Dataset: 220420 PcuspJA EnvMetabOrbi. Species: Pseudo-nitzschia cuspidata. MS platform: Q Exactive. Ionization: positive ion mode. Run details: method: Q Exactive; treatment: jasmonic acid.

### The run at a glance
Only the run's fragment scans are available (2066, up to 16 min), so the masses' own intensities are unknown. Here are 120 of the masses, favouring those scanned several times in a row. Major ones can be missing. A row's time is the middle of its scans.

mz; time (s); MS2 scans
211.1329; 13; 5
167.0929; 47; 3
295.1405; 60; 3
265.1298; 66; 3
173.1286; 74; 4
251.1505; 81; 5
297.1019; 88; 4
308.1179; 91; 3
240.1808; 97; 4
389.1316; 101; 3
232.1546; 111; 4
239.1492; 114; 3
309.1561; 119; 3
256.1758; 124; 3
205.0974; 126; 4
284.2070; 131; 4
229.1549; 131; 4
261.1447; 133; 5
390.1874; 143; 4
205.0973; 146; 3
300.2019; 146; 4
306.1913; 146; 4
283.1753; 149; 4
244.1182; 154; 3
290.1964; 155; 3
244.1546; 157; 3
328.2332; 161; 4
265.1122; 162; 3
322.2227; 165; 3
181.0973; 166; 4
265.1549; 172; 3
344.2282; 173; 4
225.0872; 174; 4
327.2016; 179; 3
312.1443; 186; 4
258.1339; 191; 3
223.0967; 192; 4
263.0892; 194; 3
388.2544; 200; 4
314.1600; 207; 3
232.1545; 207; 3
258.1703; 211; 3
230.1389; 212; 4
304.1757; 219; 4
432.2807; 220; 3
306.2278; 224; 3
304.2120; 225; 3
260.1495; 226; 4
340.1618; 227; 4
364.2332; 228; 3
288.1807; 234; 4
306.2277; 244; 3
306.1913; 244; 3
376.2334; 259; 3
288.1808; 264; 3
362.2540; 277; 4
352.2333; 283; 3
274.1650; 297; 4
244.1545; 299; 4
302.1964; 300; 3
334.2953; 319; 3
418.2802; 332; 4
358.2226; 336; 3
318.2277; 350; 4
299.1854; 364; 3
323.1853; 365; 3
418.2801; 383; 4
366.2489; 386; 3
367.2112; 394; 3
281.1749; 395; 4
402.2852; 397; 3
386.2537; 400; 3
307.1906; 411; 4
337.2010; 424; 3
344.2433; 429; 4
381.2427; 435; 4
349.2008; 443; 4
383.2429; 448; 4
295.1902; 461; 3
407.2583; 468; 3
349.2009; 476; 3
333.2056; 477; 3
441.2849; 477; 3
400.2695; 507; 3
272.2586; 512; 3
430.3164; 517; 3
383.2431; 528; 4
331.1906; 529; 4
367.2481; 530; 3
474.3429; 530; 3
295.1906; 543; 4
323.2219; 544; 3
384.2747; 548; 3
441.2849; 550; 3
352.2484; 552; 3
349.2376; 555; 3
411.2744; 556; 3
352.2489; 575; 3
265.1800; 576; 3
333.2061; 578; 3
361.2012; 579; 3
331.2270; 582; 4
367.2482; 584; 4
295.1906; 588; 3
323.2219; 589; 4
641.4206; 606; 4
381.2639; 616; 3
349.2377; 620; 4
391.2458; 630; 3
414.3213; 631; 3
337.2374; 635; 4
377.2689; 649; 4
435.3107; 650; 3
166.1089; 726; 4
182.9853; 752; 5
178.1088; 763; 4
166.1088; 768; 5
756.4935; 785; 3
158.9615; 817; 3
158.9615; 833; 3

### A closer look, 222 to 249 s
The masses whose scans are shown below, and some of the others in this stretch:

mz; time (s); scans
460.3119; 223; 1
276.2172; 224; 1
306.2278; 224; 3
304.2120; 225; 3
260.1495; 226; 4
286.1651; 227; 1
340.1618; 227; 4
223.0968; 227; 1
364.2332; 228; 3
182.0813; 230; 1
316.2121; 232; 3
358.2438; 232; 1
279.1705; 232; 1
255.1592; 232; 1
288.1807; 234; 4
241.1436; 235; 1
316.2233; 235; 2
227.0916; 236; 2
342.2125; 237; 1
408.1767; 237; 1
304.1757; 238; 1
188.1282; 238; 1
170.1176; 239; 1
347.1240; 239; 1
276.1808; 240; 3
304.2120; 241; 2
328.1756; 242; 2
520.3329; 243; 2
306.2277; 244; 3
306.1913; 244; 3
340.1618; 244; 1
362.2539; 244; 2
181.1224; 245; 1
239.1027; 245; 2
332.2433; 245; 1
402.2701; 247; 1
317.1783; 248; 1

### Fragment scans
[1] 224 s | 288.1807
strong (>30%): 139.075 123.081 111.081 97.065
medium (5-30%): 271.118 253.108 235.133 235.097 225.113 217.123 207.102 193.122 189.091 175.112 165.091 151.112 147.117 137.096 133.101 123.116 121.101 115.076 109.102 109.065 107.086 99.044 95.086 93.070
Likely formula C14H22O5 ([M+NH4]+, ion C14H26NO5+).
Peak assignments:
93.070 C7H9+
95.086 C7H11+
97.065 C6H9O+
99.044 C5H7O2+
107.086 C8H11+
109.065 C7H9O+
109.102 C8H13+
111.081 C7H11O+
115.076 C6H11O2+
123.116 C9H15+
139.075 C8H11O2+
147.117 C11H15+
151.112 C10H15O+
175.112 C12H15O+
189.091 C12H13O2+
193.122 C12H17O2+
207.102 C12H15O3+
217.123 C14H17O2+
225.113 C12H17O4+
235.133 C14H19O3+

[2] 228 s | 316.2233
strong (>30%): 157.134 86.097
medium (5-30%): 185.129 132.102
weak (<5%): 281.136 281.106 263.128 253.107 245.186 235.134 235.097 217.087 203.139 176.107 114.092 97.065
Likely formula C15H29N3O4 ([M+H]+, ion C15H30N3O4+).
Candidates for C15H29N3O4 [M+H]+, with the chance of each:
Ala-Ile-Ile, CCC(C)C(NC(=O)C(NC(=O)C(C)N)C(C)CC)C(=O)O 8%
Ala-Ile-Leu, CCC(C)C(NC(=O)C(C)N)C(=O)NC(CC(C)C)C(=O)O 6%
Ala-Leu-Ile, CCC(C)C(NC(=O)C(CC(C)C)NC(=O)C(C)N)C(=O)O 5%
Ala-Leu-Leu, CC(C)CC(NC(=O)C(CC(C)C)NC(=O)C(C)N)C(=O)O 3%
something else 78%
Peak assignments:
86.097 C5H12N+
132.102 C6H14NO2+
157.134 C8H17N2O+
185.129 C9H17N2O2+

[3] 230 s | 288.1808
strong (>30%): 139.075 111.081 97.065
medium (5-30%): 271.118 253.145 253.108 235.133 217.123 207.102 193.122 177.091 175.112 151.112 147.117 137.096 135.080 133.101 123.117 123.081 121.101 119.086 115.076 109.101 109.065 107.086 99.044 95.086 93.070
Likely formula C14H22O5 ([M+NH4]+, ion C14H26NO5+).
Peak assignments:
93.070 C7H9+
95.086 C7H11+
97.065 C6H9O+
99.044 C5H7O2+
107.086 C8H11+
109.065 C7H9O+
109.101 C8H13+
111.081 C7H11O+
115.076 C6H11O2+
119.086 C9H11+
123.117 C9H15+
135.080 C9H11O+
139.075 C8H11O2+
147.117 C11H15+
151.112 C10H15O+
175.112 C12H15O+
177.091 C11H13O2+
193.122 C12H17O2+
207.102 C12H15O3+
217.123 C14H17O2+
235.133 C14H19O3+
253.145 C14H21O4+

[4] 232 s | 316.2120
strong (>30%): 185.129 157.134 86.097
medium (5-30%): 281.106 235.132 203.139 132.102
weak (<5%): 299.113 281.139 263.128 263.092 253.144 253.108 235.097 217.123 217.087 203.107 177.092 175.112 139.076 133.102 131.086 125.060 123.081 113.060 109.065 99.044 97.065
Tentative composition C16H30NO5+. The call may need more than this one scan.
Candidates for C16H29NO5 [M+H]+, with the chance of each:
COC(=O)CCC(=O)OCCN1C(C)(C)CC(O)CC1(C)C 36%
C=C(CC(=O)OC)OOCCN1C(C)(C)CC(O)CC1(C)C 4%
something else 60%
Peak assignments:
86.097 C5H12N+
132.102 C6H14NO2+
217.123 C14H17O2+
235.132 C14H19O3+

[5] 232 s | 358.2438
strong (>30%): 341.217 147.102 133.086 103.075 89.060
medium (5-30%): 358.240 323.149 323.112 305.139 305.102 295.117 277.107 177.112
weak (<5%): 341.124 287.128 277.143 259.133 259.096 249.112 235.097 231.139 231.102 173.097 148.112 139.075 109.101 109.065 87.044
Tentatively COCCOCCOCCOCCOCCOCCOCCO or a related isomer (C15H32O8, [M+NH4]+). Class: Organooxygen compounds.
Candidates for C15H32O8 [M+NH4]+, with the chance of each:
COCCOCCOCCOCCOCCOCCOCCO 40%
something else 60%
Peak assignments:
87.044 C4H7O2+
89.060 C4H9O2+
103.075 C5H11O2+
109.101 C8H13+
147.102 C7H15O3+
177.112 C8H17O4+
341.217 C15H33O8+
358.240 C15H36NO8+ precursor

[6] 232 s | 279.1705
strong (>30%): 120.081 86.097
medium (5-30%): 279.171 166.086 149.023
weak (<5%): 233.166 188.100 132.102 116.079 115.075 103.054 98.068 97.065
Tentatively H-Leu-Phe-OH, CC(C)CC(N)C(=O)NC(Cc1ccccc1)C(=O)O or a related isomer (C15H22N2O3, [M+H]+). Class: Carboxylic acids and derivatives.
Peak assignments:
86.097 C5H12N+
120.081 C8H10N+
149.023 C8H5O3+
166.086 C9H12NO2+
279.171 C15H23N2O3+ precursor

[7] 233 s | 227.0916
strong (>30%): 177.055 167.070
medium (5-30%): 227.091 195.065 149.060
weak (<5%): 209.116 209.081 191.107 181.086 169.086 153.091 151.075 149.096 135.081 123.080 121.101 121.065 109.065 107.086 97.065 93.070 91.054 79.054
Likely formula C11H14O5 ([M+H]+, ion C11H15O5+).
Peak assignments:
149.060 C9H9O2+
167.070 C9H11O3+
177.055 C10H9O3+
181.086 C10H13O3+
195.065 C10H11O4+
209.081 C11H13O4+
227.091 C11H15O5+ precursor

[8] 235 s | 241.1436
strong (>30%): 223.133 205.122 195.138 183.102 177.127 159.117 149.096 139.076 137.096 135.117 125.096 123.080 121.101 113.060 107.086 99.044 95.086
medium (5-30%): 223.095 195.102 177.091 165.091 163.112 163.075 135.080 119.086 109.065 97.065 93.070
The ion is C13H21O4+.
Peak assignments:
93.070 C7H9+
95.086 C7H11+
97.065 C6H9O+
99.044 C5H7O2+
107.086 C8H11+
109.065 C7H9O+
113.060 C6H9O2+
119.086 C9H11+
125.096 C8H13O+
135.080 C9H11O+
135.117 C10H15+
139.076 C8H11O2+
149.096 C10H13O+
163.075 C10H11O2+
163.112 C11H15O+
165.091 C10H13O2+
177.091 C11H13O2+
177.127 C12H17O+
183.102 C10H15O3+
195.102 C11H15O3+
195.138 C12H19O2+
205.122 C13H17O2+
223.133 C13H19O3+

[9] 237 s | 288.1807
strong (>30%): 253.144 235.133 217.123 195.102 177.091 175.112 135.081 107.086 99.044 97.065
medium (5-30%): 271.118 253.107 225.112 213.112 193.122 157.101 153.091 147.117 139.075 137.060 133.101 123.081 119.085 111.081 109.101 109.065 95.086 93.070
Likely formula C14H22O5 ([M+NH4]+, ion C14H26NO5+).
Peak assignments:
93.070 C7H9+
95.086 C7H11+
97.065 C6H9O+
99.044 C5H7O2+
107.086 C8H11+
109.065 C7H9O+
109.101 C8H13+
111.081 C7H11O+
119.085 C9H11+
135.081 C9H11O+
137.060 C8H9O2+
139.075 C8H11O2+
147.117 C11H15+
153.091 C9H13O2+
157.101 C12H13+
175.112 C12H15O+
177.091 C11H13O2+
193.122 C12H17O2+
195.102 C11H15O3+
213.112 C11H17O4+
217.123 C14H17O2+
225.112 C12H17O4+
235.133 C14H19O3+
253.144 C14H21O4+

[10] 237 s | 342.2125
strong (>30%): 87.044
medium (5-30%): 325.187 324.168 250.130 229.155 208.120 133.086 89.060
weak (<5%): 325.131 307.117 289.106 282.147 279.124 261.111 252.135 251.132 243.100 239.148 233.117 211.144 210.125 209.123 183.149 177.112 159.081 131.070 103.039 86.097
Likely formula C14H28O8 ([M+NH4]+, ion C14H32NO8+).
Candidates for C14H28O8 [M+NH4]+, with the chance of each:
formylmethyl hexaethylene glycol, O=CCOCCOCCOCCOCCOCCOCCO 10%
CC(=O)OCCOCCOCCOCCOCCOCCO (in silico) 3%
something else 87%
Peak assignments:
87.044 C4H7O2+
89.060 C4H9O2+

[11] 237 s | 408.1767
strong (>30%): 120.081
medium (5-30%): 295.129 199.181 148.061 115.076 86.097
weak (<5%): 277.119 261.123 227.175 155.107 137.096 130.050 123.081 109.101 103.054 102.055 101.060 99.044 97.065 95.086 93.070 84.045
Likely formula C19H25N3O7 ([M+H]+, ion C19H26N3O7+). Class: Polypeptides.
Candidates for C19H25N3O7 [M+H]+, with the chance of each:
CC(=O)NC(C)C(=O)NC(Cc1ccccc1)C(=O)NC(CCC(=O)O)C(=O)O (in silico) 18%
something else 82%
Peak assignments:
86.097 C5H12N+
97.065 C6H9O+
115.076 C6H11O2+
120.081 C8H10N+
148.061 C5H10NO4+
295.129 C14H19N2O5+

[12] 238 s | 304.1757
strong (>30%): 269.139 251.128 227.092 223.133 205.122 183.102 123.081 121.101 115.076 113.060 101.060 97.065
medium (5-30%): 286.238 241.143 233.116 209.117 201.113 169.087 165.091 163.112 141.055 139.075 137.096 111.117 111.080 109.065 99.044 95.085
Likely formula C14H22O6 ([M+NH4]+, ion C14H26NO6+).
Candidates for C14H22O6 [M+NH4]+, with the chance of each:
CCC(C)(C(=O)CC1C(=O)OC(C)(O)C1C)C(=O)OC 13%
CC1C(=O)OC2(C)OC1C1(C)OC2(C)C(O)C(C)C1O (in silico) 5%
something else 82%
Peak assignments:
95.085 C7H11+
97.065 C6H9O+
99.044 C5H7O2+
101.060 C5H9O2+
109.065 C7H9O+
111.080 C7H11O+
111.117 C8H15+
113.060 C6H9O2+
115.076 C6H11O2+
139.075 C8H11O2+
141.055 C7H9O3+
163.112 C11H15O+
165.091 C10H13O2+
169.087 C9H13O3+
183.102 C10H15O3+
201.113 C10H17O4+
205.122 C13H17O2+
209.117 C12H17O3+
223.133 C13H19O3+
227.092 C11H15O5+
241.143 C13H21O4+
251.128 C14H19O4+
269.139 C14H21O5+

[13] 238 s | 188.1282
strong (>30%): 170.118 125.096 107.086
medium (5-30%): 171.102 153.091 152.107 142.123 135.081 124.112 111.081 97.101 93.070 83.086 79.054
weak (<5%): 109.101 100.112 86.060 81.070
Tentatively 9-amino-9-oxononanoic acid, NC(=O)CCCCCCCC(=O)O (C9H17NO3, [M+H]+). Class: Fatty Acyls.
Candidates for C9H17NO3 [M+H]+, with the chance of each:
9-amino-9-oxononanoic acid, NC(=O)CCCCCCCC(=O)O 53%
8-amino-7-oxononanoic acid, CC(N)C(=O)CCCCCC(=O)O 7%
8-amino-2-methyl-8-oxooctanoic acid, CC(CCCCCC(N)=O)C(=O)O 5%
something else 35%
Peak assignments:
79.054 C6H7+
83.086 C6H11+
93.070 C7H9+
97.101 C7H13+
107.086 C8H11+
111.081 C7H11O+
124.112 C8H14N+
125.096 C8H13O+
135.081 C9H11O+
142.123 C8H16NO+
152.107 C9H14NO+
153.091 C9H13O2+
170.118 C9H16NO2+
171.102 C9H15O3+

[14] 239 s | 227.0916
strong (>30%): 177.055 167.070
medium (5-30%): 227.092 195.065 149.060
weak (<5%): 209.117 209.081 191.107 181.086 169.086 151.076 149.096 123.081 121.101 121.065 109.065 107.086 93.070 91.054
The ion is C11H15O5+.
Peak assignments:
149.060 C9H9O2+
167.070 C9H11O3+
177.055 C10H9O3+
195.065 C10H11O4+
209.081 C11H13O4+
227.092 C11H15O5+ precursor

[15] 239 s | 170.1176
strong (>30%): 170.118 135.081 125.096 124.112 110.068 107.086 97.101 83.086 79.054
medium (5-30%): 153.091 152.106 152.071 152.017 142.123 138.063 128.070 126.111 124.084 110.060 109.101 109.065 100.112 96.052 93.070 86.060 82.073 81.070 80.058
Appears at about the same time as scan 13, and the two masses fit one molecule, C9H17NO3, as [M+H]+ there and [M+H-H2O]+ here. So this ion is probably C9H16NO2+.
Peak assignments:
79.054 C6H7+
81.070 C6H9+
83.086 C6H11+
86.060 C4H8NO+
93.070 C7H9+
97.101 C7H13+
100.112 C6H14N+
107.086 C8H11+
109.065 C7H9O+
109.101 C8H13+
110.060 C6H8NO+
124.112 C8H14N+
125.096 C8H13O+
128.070 C6H10NO2+
135.081 C9H11O+
142.123 C8H16NO+
152.106 C9H14NO+
153.091 C9H13O2+
170.118 C9H16NO2+ precursor

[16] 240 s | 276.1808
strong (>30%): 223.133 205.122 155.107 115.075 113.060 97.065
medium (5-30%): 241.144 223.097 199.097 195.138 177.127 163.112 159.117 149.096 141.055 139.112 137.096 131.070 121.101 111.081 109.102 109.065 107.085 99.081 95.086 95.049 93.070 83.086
The ion is C13H26NO5+.
Peak assignments:
83.086 C6H11+
93.070 C7H9+
95.049 C6H7O+
95.086 C7H11+
97.065 C6H9O+
99.081 C6H11O+
107.085 C8H11+
109.065 C7H9O+
109.102 C8H13+
111.081 C7H11O+
113.060 C6H9O2+
115.075 C6H11O2+
131.070 C6H11O3+
139.112 C9H15O+
141.055 C7H9O3+
149.096 C10H13O+
155.107 C9H15O2+
163.112 C11H15O+
177.127 C12H17O+
195.138 C12H19O2+
199.097 C10H15O4+
205.122 C13H17O2+
223.133 C13H19O3+
241.144 C13H21O4+

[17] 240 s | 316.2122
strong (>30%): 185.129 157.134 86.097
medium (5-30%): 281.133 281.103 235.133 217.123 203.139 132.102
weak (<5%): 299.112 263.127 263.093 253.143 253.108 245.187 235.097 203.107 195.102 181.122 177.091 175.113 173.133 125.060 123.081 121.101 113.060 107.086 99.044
The ion is C16H30NO5+. This ion alone may not settle the call.
Peak assignments:
86.097 C5H12N+
132.102 C6H14NO2+
217.123 C14H17O2+
235.133 C14H19O3+
253.143 C14H21O4+

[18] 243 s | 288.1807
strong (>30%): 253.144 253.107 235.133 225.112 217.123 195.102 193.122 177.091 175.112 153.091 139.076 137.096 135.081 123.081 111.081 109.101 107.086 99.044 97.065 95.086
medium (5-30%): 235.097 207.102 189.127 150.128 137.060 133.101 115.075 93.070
The ion is C14H26NO5+.
Peak assignments:
93.070 C7H9+
95.086 C7H11+
97.065 C6H9O+
99.044 C5H7O2+
107.086 C8H11+
109.101 C8H13+
111.081 C7H11O+
115.075 C6H11O2+
135.081 C9H11O+
137.060 C8H9O2+
139.076 C8H11O2+
150.128 C10H16N+
153.091 C9H13O2+
175.112 C12H15O+
177.091 C11H13O2+
189.127 C13H17O+
193.122 C12H17O2+
195.102 C11H15O3+
207.102 C12H15O3+
217.123 C14H17O2+
225.112 C12H17O4+
235.133 C14H19O3+
253.144 C14H21O4+

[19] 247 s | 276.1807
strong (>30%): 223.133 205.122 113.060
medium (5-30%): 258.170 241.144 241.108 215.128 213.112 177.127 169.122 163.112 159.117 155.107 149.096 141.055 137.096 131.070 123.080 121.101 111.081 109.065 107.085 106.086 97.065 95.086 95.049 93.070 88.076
The ion is C13H26NO5+.
Peak assignments:
93.070 C7H9+
95.049 C6H7O+
95.086 C7H11+
97.065 C6H9O+
107.085 C8H11+
109.065 C7H9O+
111.081 C7H11O+
113.060 C6H9O2+
131.070 C6H11O3+
141.055 C7H9O3+
149.096 C10H13O+
155.107 C9H15O2+
163.112 C11H15O+
169.122 C10H17O2+
177.127 C12H17O+
205.122 C13H17O2+
213.112 C11H17O4+
215.128 C11H19O4+
223.133 C13H19O3+
241.144 C13H21O4+
258.170 C13H24NO4+

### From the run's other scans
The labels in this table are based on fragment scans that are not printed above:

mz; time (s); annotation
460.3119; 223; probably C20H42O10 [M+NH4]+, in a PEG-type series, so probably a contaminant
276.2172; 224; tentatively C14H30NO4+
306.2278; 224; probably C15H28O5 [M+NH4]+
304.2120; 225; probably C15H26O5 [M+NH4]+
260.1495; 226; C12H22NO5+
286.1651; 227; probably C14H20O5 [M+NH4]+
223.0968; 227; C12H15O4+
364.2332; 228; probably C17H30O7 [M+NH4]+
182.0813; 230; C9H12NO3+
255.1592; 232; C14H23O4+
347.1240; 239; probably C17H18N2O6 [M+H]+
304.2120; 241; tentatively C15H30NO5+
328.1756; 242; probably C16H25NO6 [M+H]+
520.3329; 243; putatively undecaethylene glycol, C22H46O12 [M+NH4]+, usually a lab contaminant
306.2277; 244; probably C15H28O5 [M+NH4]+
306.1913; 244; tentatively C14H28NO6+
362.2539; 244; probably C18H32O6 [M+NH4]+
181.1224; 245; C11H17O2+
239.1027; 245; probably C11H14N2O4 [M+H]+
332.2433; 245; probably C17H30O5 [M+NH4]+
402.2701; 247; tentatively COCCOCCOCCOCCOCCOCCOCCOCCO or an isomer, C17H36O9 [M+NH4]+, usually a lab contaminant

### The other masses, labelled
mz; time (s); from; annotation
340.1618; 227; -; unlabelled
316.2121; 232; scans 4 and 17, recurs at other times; tentatively C16H30NO5+ (perhaps background, or a peak's tail)
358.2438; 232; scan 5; tentatively COCCOCCOCCOCCOCCOCCOCCO or an isomer, C15H32O8 [M+NH4]+, usually a lab contaminant
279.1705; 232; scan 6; tentatively H-Leu-Phe-OH or an isomer, C15H22N2O3 [M+H]+
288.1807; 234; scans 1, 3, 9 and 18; probably C14H22O5 [M+NH4]+
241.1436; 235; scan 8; C13H21O4+
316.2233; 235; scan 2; probably C15H29N3O4 [M+H]+
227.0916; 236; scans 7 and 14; probably C11H14O5 [M+H]+
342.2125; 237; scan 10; probably C14H28O8 [M+NH4]+
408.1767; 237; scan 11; probably C19H25N3O7 [M+H]+
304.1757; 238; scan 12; probably C14H22O6 [M+NH4]+
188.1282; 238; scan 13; tentatively 9-amino-9-oxononanoic acid, C9H17NO3 [M+H]+
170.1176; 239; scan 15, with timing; probably [M+H-H2O]+ of the molecule that gives 188.1282 (tentatively 9-amino-9-oxononanoic acid)
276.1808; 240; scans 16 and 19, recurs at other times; C13H26NO5+ (perhaps background, or a peak's tail)
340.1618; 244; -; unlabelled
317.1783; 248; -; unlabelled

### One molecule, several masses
- At 238 s, 2 masses probably come from one molecule, tentatively 9-amino-9-oxononanoic acid (C9H17NO3): 188.1282 [M+H]+ and 170.1176 [M+H-H2O]+.